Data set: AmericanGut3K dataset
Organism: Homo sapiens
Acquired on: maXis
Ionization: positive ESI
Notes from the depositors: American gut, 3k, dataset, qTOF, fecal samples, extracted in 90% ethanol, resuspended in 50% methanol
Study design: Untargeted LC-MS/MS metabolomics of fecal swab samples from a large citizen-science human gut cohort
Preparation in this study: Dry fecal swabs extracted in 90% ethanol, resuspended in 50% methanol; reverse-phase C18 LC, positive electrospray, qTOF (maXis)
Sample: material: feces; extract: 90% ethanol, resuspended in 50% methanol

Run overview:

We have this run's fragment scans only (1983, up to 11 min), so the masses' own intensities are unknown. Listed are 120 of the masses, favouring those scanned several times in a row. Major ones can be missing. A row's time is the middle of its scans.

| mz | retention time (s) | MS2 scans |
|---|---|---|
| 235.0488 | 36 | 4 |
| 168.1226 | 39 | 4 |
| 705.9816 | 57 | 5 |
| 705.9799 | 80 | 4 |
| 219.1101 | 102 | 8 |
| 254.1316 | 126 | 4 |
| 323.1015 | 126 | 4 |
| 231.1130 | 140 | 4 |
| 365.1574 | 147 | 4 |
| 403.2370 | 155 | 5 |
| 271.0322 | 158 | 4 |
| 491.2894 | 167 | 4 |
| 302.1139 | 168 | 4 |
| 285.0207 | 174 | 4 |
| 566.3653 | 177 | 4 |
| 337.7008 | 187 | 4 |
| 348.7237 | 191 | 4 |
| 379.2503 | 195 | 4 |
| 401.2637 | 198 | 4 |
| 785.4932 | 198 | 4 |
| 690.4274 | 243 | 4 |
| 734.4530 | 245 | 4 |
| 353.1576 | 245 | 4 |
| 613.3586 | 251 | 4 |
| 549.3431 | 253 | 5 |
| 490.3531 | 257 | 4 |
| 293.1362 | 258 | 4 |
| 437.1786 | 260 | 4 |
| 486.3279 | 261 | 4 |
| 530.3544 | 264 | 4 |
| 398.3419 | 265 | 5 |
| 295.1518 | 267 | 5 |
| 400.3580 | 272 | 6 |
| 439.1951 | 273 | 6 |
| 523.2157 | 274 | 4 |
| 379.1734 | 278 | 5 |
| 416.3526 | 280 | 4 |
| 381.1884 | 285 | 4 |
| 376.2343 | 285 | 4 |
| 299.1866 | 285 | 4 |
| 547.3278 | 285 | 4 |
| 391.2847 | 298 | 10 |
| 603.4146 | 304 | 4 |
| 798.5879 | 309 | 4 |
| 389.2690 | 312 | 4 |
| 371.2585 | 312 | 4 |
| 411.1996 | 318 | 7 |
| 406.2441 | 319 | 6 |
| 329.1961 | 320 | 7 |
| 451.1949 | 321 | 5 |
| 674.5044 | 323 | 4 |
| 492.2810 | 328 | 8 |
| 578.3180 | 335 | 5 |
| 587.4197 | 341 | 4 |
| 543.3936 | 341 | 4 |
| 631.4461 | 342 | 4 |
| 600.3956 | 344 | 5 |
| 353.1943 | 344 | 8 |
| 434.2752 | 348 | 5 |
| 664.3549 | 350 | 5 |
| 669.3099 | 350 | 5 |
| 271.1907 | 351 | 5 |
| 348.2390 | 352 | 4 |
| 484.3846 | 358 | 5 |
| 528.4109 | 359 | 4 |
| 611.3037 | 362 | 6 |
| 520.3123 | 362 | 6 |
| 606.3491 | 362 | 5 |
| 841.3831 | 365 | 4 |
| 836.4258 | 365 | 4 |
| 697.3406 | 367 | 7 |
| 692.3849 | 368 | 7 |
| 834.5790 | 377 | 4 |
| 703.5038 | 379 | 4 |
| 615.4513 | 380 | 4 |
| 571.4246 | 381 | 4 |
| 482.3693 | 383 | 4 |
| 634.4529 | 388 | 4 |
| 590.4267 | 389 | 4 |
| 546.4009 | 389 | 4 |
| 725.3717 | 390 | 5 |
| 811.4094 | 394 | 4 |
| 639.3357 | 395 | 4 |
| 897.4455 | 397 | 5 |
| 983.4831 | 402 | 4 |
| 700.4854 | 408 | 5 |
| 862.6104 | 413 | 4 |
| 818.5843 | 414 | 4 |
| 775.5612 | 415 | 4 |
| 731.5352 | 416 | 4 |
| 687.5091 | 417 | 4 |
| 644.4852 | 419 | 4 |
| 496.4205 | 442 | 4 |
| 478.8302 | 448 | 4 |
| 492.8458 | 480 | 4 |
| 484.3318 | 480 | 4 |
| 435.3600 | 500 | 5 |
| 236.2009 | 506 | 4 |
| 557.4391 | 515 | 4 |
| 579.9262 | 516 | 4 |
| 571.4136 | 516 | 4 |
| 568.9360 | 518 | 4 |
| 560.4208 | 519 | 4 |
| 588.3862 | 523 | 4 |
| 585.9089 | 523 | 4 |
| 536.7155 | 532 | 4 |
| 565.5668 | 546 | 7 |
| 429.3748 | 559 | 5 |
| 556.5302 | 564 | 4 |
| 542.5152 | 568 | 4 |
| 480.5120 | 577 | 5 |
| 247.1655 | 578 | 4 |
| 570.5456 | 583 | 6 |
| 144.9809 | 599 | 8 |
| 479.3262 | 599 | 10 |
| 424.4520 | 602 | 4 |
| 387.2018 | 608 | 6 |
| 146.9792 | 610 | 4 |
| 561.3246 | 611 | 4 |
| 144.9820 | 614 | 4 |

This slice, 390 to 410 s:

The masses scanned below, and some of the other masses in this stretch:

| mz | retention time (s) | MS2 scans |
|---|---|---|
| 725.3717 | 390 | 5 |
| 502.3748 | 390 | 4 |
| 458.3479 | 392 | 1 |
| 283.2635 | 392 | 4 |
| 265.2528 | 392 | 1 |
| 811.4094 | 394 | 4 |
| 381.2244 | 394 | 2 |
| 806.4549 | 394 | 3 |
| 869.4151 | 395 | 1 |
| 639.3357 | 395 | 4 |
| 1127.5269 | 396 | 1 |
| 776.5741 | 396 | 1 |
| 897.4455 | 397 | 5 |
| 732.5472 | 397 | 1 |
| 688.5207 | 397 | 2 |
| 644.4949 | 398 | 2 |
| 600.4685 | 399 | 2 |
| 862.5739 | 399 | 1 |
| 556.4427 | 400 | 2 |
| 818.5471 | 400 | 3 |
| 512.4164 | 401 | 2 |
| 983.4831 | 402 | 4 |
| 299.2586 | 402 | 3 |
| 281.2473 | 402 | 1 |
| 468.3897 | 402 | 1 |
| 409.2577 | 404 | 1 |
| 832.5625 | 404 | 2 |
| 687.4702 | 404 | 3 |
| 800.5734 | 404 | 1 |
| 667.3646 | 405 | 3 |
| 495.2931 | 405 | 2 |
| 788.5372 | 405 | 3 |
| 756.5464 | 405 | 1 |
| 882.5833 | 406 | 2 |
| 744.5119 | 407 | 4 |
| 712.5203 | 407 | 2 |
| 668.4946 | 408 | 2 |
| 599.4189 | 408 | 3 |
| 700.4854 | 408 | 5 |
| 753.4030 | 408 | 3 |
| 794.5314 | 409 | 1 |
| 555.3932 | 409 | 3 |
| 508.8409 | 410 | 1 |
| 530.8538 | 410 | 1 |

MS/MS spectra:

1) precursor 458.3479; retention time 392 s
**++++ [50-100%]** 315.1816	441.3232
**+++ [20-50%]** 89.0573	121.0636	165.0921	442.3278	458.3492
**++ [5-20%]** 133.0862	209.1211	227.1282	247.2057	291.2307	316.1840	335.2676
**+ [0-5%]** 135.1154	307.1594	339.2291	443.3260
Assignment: Composition C25H48NO6+; not identified further. A better scan would help confirm this.

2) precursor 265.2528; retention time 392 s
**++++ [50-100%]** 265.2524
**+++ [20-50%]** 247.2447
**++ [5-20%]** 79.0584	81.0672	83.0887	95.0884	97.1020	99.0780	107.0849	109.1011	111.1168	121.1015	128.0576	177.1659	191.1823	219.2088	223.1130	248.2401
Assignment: Composition C18H33O+; not identified further.

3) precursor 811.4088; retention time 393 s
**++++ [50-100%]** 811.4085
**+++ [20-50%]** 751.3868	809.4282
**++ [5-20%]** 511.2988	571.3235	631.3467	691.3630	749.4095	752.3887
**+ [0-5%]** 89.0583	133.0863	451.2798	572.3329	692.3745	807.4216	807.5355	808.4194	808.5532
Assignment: Best ion formula, uncertain: C39H64NaO16+. A better scan would help confirm this.
Annotated peaks: m/z 811.4085 C39H64NaO16+ (precursor) | m/z 751.3868 C37H60NaO14+ loss of C2H4O2 | m/z 749.4095 C38H62NaO13+ loss of CH2O3 | m/z 631.3467 C33H52NaO10+ loss of C6H12O6 | m/z 572.3329 C31H49NaO8+• | m/z 571.3235 C31H48NaO8+ | m/z 511.2988 C29H44NaO6+ | m/z 451.2798 C27H40NaO4+

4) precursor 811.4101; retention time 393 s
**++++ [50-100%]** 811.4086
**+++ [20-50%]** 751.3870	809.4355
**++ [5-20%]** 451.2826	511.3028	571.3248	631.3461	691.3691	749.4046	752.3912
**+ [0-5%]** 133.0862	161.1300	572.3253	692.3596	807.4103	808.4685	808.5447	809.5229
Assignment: Best ion formula, uncertain: C39H64NaO16+. A better scan would help confirm this.
Annotated peaks: m/z 811.4086 C39H64NaO16+ (precursor) | m/z 751.3870 C37H60NaO14+ loss of C2H4O2 | m/z 749.4046 C38H62NaO13+ loss of CH2O3 | m/z 631.3461 C33H52NaO10+ loss of C6H12O6 | m/z 571.3248 C31H48NaO8+ | m/z 511.3028 C29H44NaO6+ | m/z 451.2826 C27H40NaO4+

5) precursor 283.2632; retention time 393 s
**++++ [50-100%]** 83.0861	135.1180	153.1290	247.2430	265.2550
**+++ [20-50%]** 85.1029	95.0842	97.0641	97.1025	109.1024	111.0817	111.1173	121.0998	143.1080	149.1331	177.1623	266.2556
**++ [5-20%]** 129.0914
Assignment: Composition C18H35O2+; not identified further. A better scan would help confirm this.

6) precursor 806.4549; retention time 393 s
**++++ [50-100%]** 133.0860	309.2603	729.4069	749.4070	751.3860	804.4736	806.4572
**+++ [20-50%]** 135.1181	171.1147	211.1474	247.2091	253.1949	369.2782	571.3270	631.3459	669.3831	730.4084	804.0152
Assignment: Best ion formula, uncertain: C39H68NO16+. A better scan would help confirm this.

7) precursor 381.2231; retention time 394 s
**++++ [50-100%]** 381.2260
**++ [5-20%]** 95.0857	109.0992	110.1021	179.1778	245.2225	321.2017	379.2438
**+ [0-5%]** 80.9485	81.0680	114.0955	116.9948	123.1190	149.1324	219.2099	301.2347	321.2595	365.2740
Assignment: Likely formula C19H34O6 ([M+Na]+, ion C19H34NaO6+). A better scan would help confirm this.
Annotated peaks: m/z 381.2260 C19H34NaO6+ (precursor) | m/z 321.2017 C17H30NaO4+ loss of C2H4O2 | m/z 301.2347 C17H33O4+ loss of C2HNaO2 | m/z 219.2099 C16H27+ loss of C3H7NaO6 | m/z 149.1324 C11H17+ | m/z 95.0857 C7H11+

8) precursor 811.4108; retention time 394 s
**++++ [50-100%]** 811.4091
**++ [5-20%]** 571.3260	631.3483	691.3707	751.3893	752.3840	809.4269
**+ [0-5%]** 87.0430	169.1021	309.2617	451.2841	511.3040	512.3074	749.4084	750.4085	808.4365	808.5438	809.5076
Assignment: Best ion formula, uncertain: C39H64NaO16+. A better scan would help confirm this.

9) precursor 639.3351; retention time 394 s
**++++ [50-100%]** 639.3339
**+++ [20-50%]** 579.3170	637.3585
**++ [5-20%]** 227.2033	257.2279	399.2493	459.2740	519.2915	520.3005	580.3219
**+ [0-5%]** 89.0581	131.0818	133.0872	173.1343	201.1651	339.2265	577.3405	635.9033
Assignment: Best ion formula, uncertain: C31H52NaO12+. A better scan would help confirm this.

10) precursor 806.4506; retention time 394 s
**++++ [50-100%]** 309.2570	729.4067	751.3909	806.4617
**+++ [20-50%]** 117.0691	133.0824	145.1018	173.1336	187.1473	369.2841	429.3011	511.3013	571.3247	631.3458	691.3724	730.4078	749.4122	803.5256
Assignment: Best ion formula, uncertain: C39H68NO16+. A better scan would help confirm this.

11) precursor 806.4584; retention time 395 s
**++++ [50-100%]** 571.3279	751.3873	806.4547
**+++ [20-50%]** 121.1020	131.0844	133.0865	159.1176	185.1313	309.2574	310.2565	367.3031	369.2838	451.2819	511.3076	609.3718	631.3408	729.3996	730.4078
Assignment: Best ion formula, uncertain: C39H68NO16+. A better scan would help confirm this.
Annotated peaks: m/z 806.4547 C39H68NO16+ (precursor) | m/z 730.4078 C37H62O14+• | m/z 729.3996 C37H61O14+ loss of C2H7NO2 | m/z 571.3279 C26H51O13+ | m/z 511.3076 C24H47O11+ | m/z 309.2574 C23H33+ | m/z 185.1313 C14H17+ | m/z 131.0844 C10H11+ | m/z 121.1020 C9H13+

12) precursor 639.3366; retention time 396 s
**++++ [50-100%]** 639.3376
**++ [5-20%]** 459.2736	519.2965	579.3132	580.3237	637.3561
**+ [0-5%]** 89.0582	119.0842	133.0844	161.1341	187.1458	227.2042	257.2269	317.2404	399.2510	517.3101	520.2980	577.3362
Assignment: Best ion formula, uncertain: C31H52NaO12+. A better scan would help confirm this.
Annotated peaks: m/z 639.3376 C31H52NaO12+ (precursor) | m/z 579.3132 C29H48NaO10+ loss of C2H4O2 | m/z 577.3362 C30H50NaO9+ loss of CH2O3 | m/z 519.2965 C29H43O8+ | m/z 517.3101 C28H46NaO7+ loss of C3H6O5 | m/z 459.2736 C25H40NaO6+ loss of C6H12O6 | m/z 399.2510 C23H36NaO4+ | m/z 257.2269 C19H29+

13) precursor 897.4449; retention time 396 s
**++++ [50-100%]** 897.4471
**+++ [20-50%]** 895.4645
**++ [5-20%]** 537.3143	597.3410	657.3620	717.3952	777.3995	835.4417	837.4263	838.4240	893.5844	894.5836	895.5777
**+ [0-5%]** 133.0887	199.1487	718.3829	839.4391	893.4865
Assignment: Best ion formula, uncertain: C43H70NaO18+. A better scan would help confirm this.

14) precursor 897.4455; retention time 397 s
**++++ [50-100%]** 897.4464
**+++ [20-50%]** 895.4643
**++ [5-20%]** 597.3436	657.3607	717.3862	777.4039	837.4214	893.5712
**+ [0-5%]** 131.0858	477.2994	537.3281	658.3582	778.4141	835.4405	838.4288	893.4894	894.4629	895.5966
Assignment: Best ion formula, uncertain: C43H70NaO18+. A better scan would help confirm this.
Annotated peaks: m/z 897.4464 C43H70NaO18+ (precursor) | m/z 837.4214 C41H66NaO16+ loss of C2H4O2 | m/z 835.4405 C42H68NaO15+ loss of CH2O3 | m/z 657.3607 C35H54NaO10+ | m/z 537.3281 C26H49O11+ | m/z 131.0858 C10H11+

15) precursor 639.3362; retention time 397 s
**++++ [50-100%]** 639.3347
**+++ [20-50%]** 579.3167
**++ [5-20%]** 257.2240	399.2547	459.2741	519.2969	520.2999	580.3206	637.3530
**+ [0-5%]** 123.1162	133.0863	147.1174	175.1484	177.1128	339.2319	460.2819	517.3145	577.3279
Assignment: Best ion formula, uncertain: C31H52NaO12+. A better scan would help confirm this.
Annotated peaks: m/z 639.3347 C31H52NaO12+ (precursor) | m/z 579.3167 C31H47O10+ | m/z 519.2969 C29H43O8+ | m/z 339.2319 C23H31O2+ | m/z 177.1128 C8H17O4+ | m/z 175.1484 C13H19+ | m/z 147.1174 C11H15+ | m/z 123.1162 C9H15+

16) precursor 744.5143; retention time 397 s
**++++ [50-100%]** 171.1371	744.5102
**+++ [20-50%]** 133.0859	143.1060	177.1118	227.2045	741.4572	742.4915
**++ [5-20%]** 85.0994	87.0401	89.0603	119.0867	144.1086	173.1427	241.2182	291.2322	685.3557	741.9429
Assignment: Best ion formula, uncertain: C36H74NO14+. A better scan would help confirm this.

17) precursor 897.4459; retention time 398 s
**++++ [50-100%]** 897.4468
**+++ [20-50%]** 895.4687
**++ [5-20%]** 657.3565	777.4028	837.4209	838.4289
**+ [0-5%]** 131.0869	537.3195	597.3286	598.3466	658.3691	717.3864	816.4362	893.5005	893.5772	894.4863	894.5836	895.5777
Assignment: Best ion formula, uncertain: C43H70NaO18+. A better scan would help confirm this.
Annotated peaks: m/z 897.4468 C43H70NaO18+ (precursor) | m/z 837.4209 C41H66NaO16+ loss of C2H4O2 | m/z 658.3691 C35H55NaO10+• | m/z 657.3565 C35H54NaO10+ | m/z 598.3466 C33H51NaO8+• | m/z 597.3286 C31H49O11+ | m/z 537.3195 C31H46NaO6+

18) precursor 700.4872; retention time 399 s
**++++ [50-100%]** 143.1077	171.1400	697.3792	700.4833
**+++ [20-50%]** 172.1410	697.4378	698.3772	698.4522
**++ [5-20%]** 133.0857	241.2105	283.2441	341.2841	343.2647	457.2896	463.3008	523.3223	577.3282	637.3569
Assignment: Best ion formula, uncertain: C34H70NO13+. A better scan would help confirm this. Some main peaks are unassigned, so the spectrum may be mixed.

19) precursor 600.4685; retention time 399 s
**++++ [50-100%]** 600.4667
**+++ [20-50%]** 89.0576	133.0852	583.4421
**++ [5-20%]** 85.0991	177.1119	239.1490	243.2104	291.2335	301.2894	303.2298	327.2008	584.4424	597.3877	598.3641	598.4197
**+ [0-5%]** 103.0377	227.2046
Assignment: [M+NH4]+ of C30H62O10; a weak lead is Polidocanol, CCCCCCCCCCCCOCCOCCOCCOCCOCCOCCOCCOCCOCCO or something close to it.

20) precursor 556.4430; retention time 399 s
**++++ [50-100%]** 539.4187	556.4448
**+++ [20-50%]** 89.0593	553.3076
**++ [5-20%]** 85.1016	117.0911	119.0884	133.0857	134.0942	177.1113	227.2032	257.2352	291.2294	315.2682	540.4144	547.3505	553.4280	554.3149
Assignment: Likely formula C28H58O9 ([M+NH4]+, ion C28H62NO9+).

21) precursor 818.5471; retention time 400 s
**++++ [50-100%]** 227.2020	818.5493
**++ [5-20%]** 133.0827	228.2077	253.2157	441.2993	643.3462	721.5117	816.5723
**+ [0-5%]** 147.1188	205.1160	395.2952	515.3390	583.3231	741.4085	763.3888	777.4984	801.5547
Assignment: Composition C39H80NO16+; not identified further. A better scan would help confirm this.

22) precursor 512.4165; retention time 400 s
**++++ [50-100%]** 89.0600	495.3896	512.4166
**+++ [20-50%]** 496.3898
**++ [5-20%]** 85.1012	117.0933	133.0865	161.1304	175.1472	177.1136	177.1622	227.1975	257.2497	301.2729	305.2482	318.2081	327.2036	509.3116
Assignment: Likely formula C26H54O8 ([M+NH4]+, ion C26H58NO8+). A better scan would help confirm this.
Possible structures for C26H54O8 [M+NH4]+ (probability): 0.24 Dodecylheptaglycol, CCCCCCCCCCCCOCCOCCOCCOCCOCCOCCOCCO | 0.76 not listed
Annotated peaks: m/z 512.4166 C26H58NO8+ (precursor) | m/z 495.3896 C26H55O8+ loss of NH3 | m/z 177.1136 C11H15NO+• | m/z 175.1472 C13H19+ | m/z 89.0600 C4H9O2+ | m/z 85.1012 C6H13+

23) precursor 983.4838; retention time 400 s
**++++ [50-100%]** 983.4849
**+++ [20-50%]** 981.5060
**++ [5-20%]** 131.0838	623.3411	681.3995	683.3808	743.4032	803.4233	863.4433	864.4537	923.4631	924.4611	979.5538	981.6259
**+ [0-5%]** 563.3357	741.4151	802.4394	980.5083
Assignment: Best ion formula, uncertain: C47H76NaO20+. A better scan would help confirm this.
Annotated peaks: m/z 983.4849 C47H76NaO20+ (precursor) | m/z 924.4611 C45H73NaO18+• | m/z 864.4537 C45H68O16+• | m/z 741.4151 C40H62NaO11+

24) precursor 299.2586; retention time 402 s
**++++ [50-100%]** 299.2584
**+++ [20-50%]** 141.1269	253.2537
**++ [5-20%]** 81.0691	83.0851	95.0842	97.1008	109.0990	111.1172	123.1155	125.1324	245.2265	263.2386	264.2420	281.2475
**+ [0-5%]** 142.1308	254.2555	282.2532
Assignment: Likely formula C18H34O3 ([M+H]+, ion C18H35O3+).
Possible structures for C18H34O3 [M+H]+ (probability): 0.26 10-Oxooctadecanoic acid, CCCCCCCCC(=O)CCCCCCCCC(=O)O | 0.05 FA 18:1+1O, CCCCCCCCC1OC1CCCCCCCC(=O)O | 0.69 not listed
Annotated peaks: m/z 299.2584 C18H35O3+ (precursor) | m/z 281.2475 C18H33O2+ loss of H2O | m/z 253.2537 C17H33O+ loss of CH2O2 | m/z 245.2265 C18H29+ loss of 3 H2O | m/z 141.1269 C9H17O+ loss of C9H18O2 | m/z 125.1324 C9H17+ loss of C9H18O3 | m/z 111.1172 C8H15+ loss of C10H20O3 | m/z 97.1008 C7H13+ | m/z 83.0851 C6H11+ | m/z 81.0691 C6H9+

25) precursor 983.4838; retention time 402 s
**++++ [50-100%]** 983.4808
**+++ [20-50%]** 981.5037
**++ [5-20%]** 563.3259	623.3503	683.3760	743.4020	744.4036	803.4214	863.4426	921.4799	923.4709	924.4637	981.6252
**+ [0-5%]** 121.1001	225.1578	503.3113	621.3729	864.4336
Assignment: Best ion formula, uncertain: C47H76NaO20+. A better scan would help confirm this.
Annotated peaks: m/z 983.4808 C47H76NaO20+ (precursor) | m/z 921.4799 C46H74NaO17+ loss of CH2O3 | m/z 683.3760 C37H56NaO10+ | m/z 621.3729 C36H54NaO7+ | m/z 563.3259 C24H51O14+ | m/z 121.1001 C9H13+

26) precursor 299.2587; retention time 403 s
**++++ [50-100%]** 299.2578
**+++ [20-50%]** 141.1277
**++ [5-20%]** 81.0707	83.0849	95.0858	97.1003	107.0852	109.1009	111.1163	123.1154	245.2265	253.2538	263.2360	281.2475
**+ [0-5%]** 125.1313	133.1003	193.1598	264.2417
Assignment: Likely formula C18H34O3 ([M+H]+, ion C18H35O3+).
Possible structures for C18H34O3 [M+H]+ (probability): 0.26 10-Oxooctadecanoic acid, CCCCCCCCC(=O)CCCCCCCCC(=O)O | 0.05 FA 18:1+1O, CCCCCCCCC1OC1CCCCCCCC(=O)O | 0.69 not listed
Annotated peaks: m/z 299.2578 C18H35O3+ (precursor) | m/z 281.2475 C18H33O2+ loss of H2O | m/z 263.2360 C18H31O+ loss of 2 H2O | m/z 245.2265 C18H29+ loss of 3 H2O | m/z 141.1277 C9H17O+ loss of C9H18O2 | m/z 125.1313 C9H17+ loss of C9H18O3 | m/z 111.1163 C8H15+ loss of C10H20O3 | m/z 109.1009 C8H13+ loss of C10H22O3 | m/z 107.0852 C8H11+ | m/z 97.1003 C7H13+ | m/z 95.0858 C7H11+ | m/z 83.0849 C6H11+ | m/z 81.0707 C6H9+

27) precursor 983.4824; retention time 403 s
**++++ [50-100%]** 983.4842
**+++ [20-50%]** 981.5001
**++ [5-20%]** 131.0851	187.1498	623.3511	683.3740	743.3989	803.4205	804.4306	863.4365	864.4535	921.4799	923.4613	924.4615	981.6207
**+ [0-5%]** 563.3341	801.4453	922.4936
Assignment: Best ion formula, uncertain: C47H76NaO20+. A better scan would help confirm this.
Annotated peaks: m/z 983.4842 C47H76NaO20+ (precursor) | m/z 924.4615 C45H73NaO18+• | m/z 922.4936 C46H75NaO17+• | m/z 921.4799 C46H74NaO17+ loss of CH2O3 | m/z 864.4535 C45H68O16+• | m/z 683.3740 C37H56NaO10+ | m/z 563.3341 C33H48NaO6+ | m/z 131.0851 C10H11+

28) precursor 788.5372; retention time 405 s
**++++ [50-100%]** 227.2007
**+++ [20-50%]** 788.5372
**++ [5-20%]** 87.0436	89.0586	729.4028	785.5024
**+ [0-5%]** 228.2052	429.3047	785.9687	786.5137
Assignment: [M+NH4]+ of C38H74O15; a weak lead is CCCCCCCCCCCC(=O)OCCOCCOCCOCCOCCOCCOCCOCCOCCOCCOCCOCCOC(C)=O or something close to it.
Annotated peaks: m/z 788.5372 C38H78NO15+ (precursor) | m/z 227.2007 C14H27O2+ | m/z 89.0586 C4H9O2+ | m/z 87.0436 C4H7O2+

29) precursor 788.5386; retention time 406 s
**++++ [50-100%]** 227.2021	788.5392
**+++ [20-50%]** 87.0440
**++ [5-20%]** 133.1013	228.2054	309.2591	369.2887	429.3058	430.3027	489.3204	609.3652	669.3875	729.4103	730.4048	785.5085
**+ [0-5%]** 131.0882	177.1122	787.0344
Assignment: Low-mass fragments fit 87.0440 C4H7O2+. No formula scored well. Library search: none.

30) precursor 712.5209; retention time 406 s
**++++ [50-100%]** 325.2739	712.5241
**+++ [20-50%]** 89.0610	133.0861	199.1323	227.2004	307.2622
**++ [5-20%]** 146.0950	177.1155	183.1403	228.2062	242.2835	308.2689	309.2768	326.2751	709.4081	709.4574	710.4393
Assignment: Likely formula C36H70O12 ([M+NH4]+, ion C36H74NO12+).
Possible structures for C36H70O12 [M+NH4]+ (probability): 0.16 CCCCCCC(O)CC=CCCCCCCCC(=O)OCCOCCOCCOCCOCCOCCOCCOCCOCCO (in silico) | 0.84 not listed
Annotated peaks: m/z 712.5241 C36H74NO12+ (precursor) | m/z 325.2739 C20H37O3+ | m/z 309.2768 C20H37O2+ | m/z 307.2622 C20H35O2+ | m/z 242.2835 C16H36N+ | m/z 227.2004 C14H27O2+ | m/z 199.1323 C11H19O3+ | m/z 177.1155 C11H15NO+•

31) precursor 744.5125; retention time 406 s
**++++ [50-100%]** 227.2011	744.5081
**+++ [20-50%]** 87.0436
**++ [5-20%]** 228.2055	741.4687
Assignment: [M+NH4]+ of C36H70O14; a weak lead is CCCCCCCCCCCC(=O)OCCOCCOCCOCCOCCOCCOCCOCCOCCOCCOCCOC(C)=O or something close to it.
Annotated peaks: m/z 744.5081 C36H74NO14+ (precursor) | m/z 227.2011 C14H27O2+ | m/z 87.0436 C4H7O2+

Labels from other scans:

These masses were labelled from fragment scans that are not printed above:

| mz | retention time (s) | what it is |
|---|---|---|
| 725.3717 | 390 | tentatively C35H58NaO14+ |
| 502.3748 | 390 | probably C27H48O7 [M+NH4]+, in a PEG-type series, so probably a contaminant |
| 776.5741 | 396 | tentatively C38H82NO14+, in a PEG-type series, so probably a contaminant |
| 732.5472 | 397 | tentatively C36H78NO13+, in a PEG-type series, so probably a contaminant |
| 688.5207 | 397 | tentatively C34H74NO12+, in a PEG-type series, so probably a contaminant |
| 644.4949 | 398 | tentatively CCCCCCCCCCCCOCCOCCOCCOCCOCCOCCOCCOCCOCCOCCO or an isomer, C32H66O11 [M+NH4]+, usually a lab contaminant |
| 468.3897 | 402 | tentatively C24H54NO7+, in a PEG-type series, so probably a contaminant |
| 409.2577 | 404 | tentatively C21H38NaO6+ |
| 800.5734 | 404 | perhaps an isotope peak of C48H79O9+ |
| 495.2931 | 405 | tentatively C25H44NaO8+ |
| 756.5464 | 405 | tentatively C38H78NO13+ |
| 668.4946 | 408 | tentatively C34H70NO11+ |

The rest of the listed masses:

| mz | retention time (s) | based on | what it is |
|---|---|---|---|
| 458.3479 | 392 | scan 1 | probably C25H48NO6+, in a PEG-type series, so probably a contaminant |
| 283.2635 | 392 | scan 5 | probably C18H35O2+ |
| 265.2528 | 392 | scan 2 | probably C18H33O+ |
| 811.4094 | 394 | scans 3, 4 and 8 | tentatively C39H64NaO16+ |
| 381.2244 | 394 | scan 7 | probably C19H34O6 [M+Na]+ |
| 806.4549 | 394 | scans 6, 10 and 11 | tentatively C39H68NO16+ |
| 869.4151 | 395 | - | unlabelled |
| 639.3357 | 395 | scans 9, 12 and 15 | tentatively C31H52NaO12+ |
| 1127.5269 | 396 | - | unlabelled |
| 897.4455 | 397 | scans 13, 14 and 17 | tentatively C43H70NaO18+ |
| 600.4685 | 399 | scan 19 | tentatively Polidocanol or an isomer, C30H62O10 [M+NH4]+, usually a lab contaminant |
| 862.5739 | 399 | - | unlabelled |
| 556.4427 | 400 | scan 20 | probably C28H58O9 [M+NH4]+, in a PEG-type series, so probably a contaminant |
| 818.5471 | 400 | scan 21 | probably C39H80NO16+ |
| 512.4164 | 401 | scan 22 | probably C26H54O8 [M+NH4]+, in a PEG-type series, so probably a contaminant |
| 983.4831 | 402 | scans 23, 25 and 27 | tentatively C47H76NaO20+ |
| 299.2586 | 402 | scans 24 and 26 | probably C18H34O3 [M+H]+ |
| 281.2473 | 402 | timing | probably [M+H-H2O]+ of the molecule that gives 299.2586 (C18H34O3) |
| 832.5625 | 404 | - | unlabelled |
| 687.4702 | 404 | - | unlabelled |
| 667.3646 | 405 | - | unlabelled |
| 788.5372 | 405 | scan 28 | tentatively CCCCCCCCCCCC(=O)OCCOCCOCCOCCOCCOCCOCCOCCOCCOCCOCCOCCOC(C)=O or an isomer, C38H74O15 [M+NH4]+, usually a lab contaminant |
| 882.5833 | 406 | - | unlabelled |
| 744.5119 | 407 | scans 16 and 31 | tentatively CCCCCCCCCCCC(=O)OCCOCCOCCOCCOCCOCCOCCOCCOCCOCCOCCOC(C)=O or an isomer, C36H70O14 [M+NH4]+, usually a lab contaminant |
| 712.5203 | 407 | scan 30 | probably C36H70O12 [M+NH4]+ |
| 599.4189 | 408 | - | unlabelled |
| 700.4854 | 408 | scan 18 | tentatively C34H70NO13+ (the spectrum may be mixed) |
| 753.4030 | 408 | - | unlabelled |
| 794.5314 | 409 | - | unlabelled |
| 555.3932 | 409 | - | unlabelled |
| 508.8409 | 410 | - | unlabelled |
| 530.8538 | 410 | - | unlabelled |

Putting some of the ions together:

- At 402 s, 2 masses probably come from one molecule, C18H34O3: 299.2586 [M+H]+ and 281.2473 [M+H-H2O]+.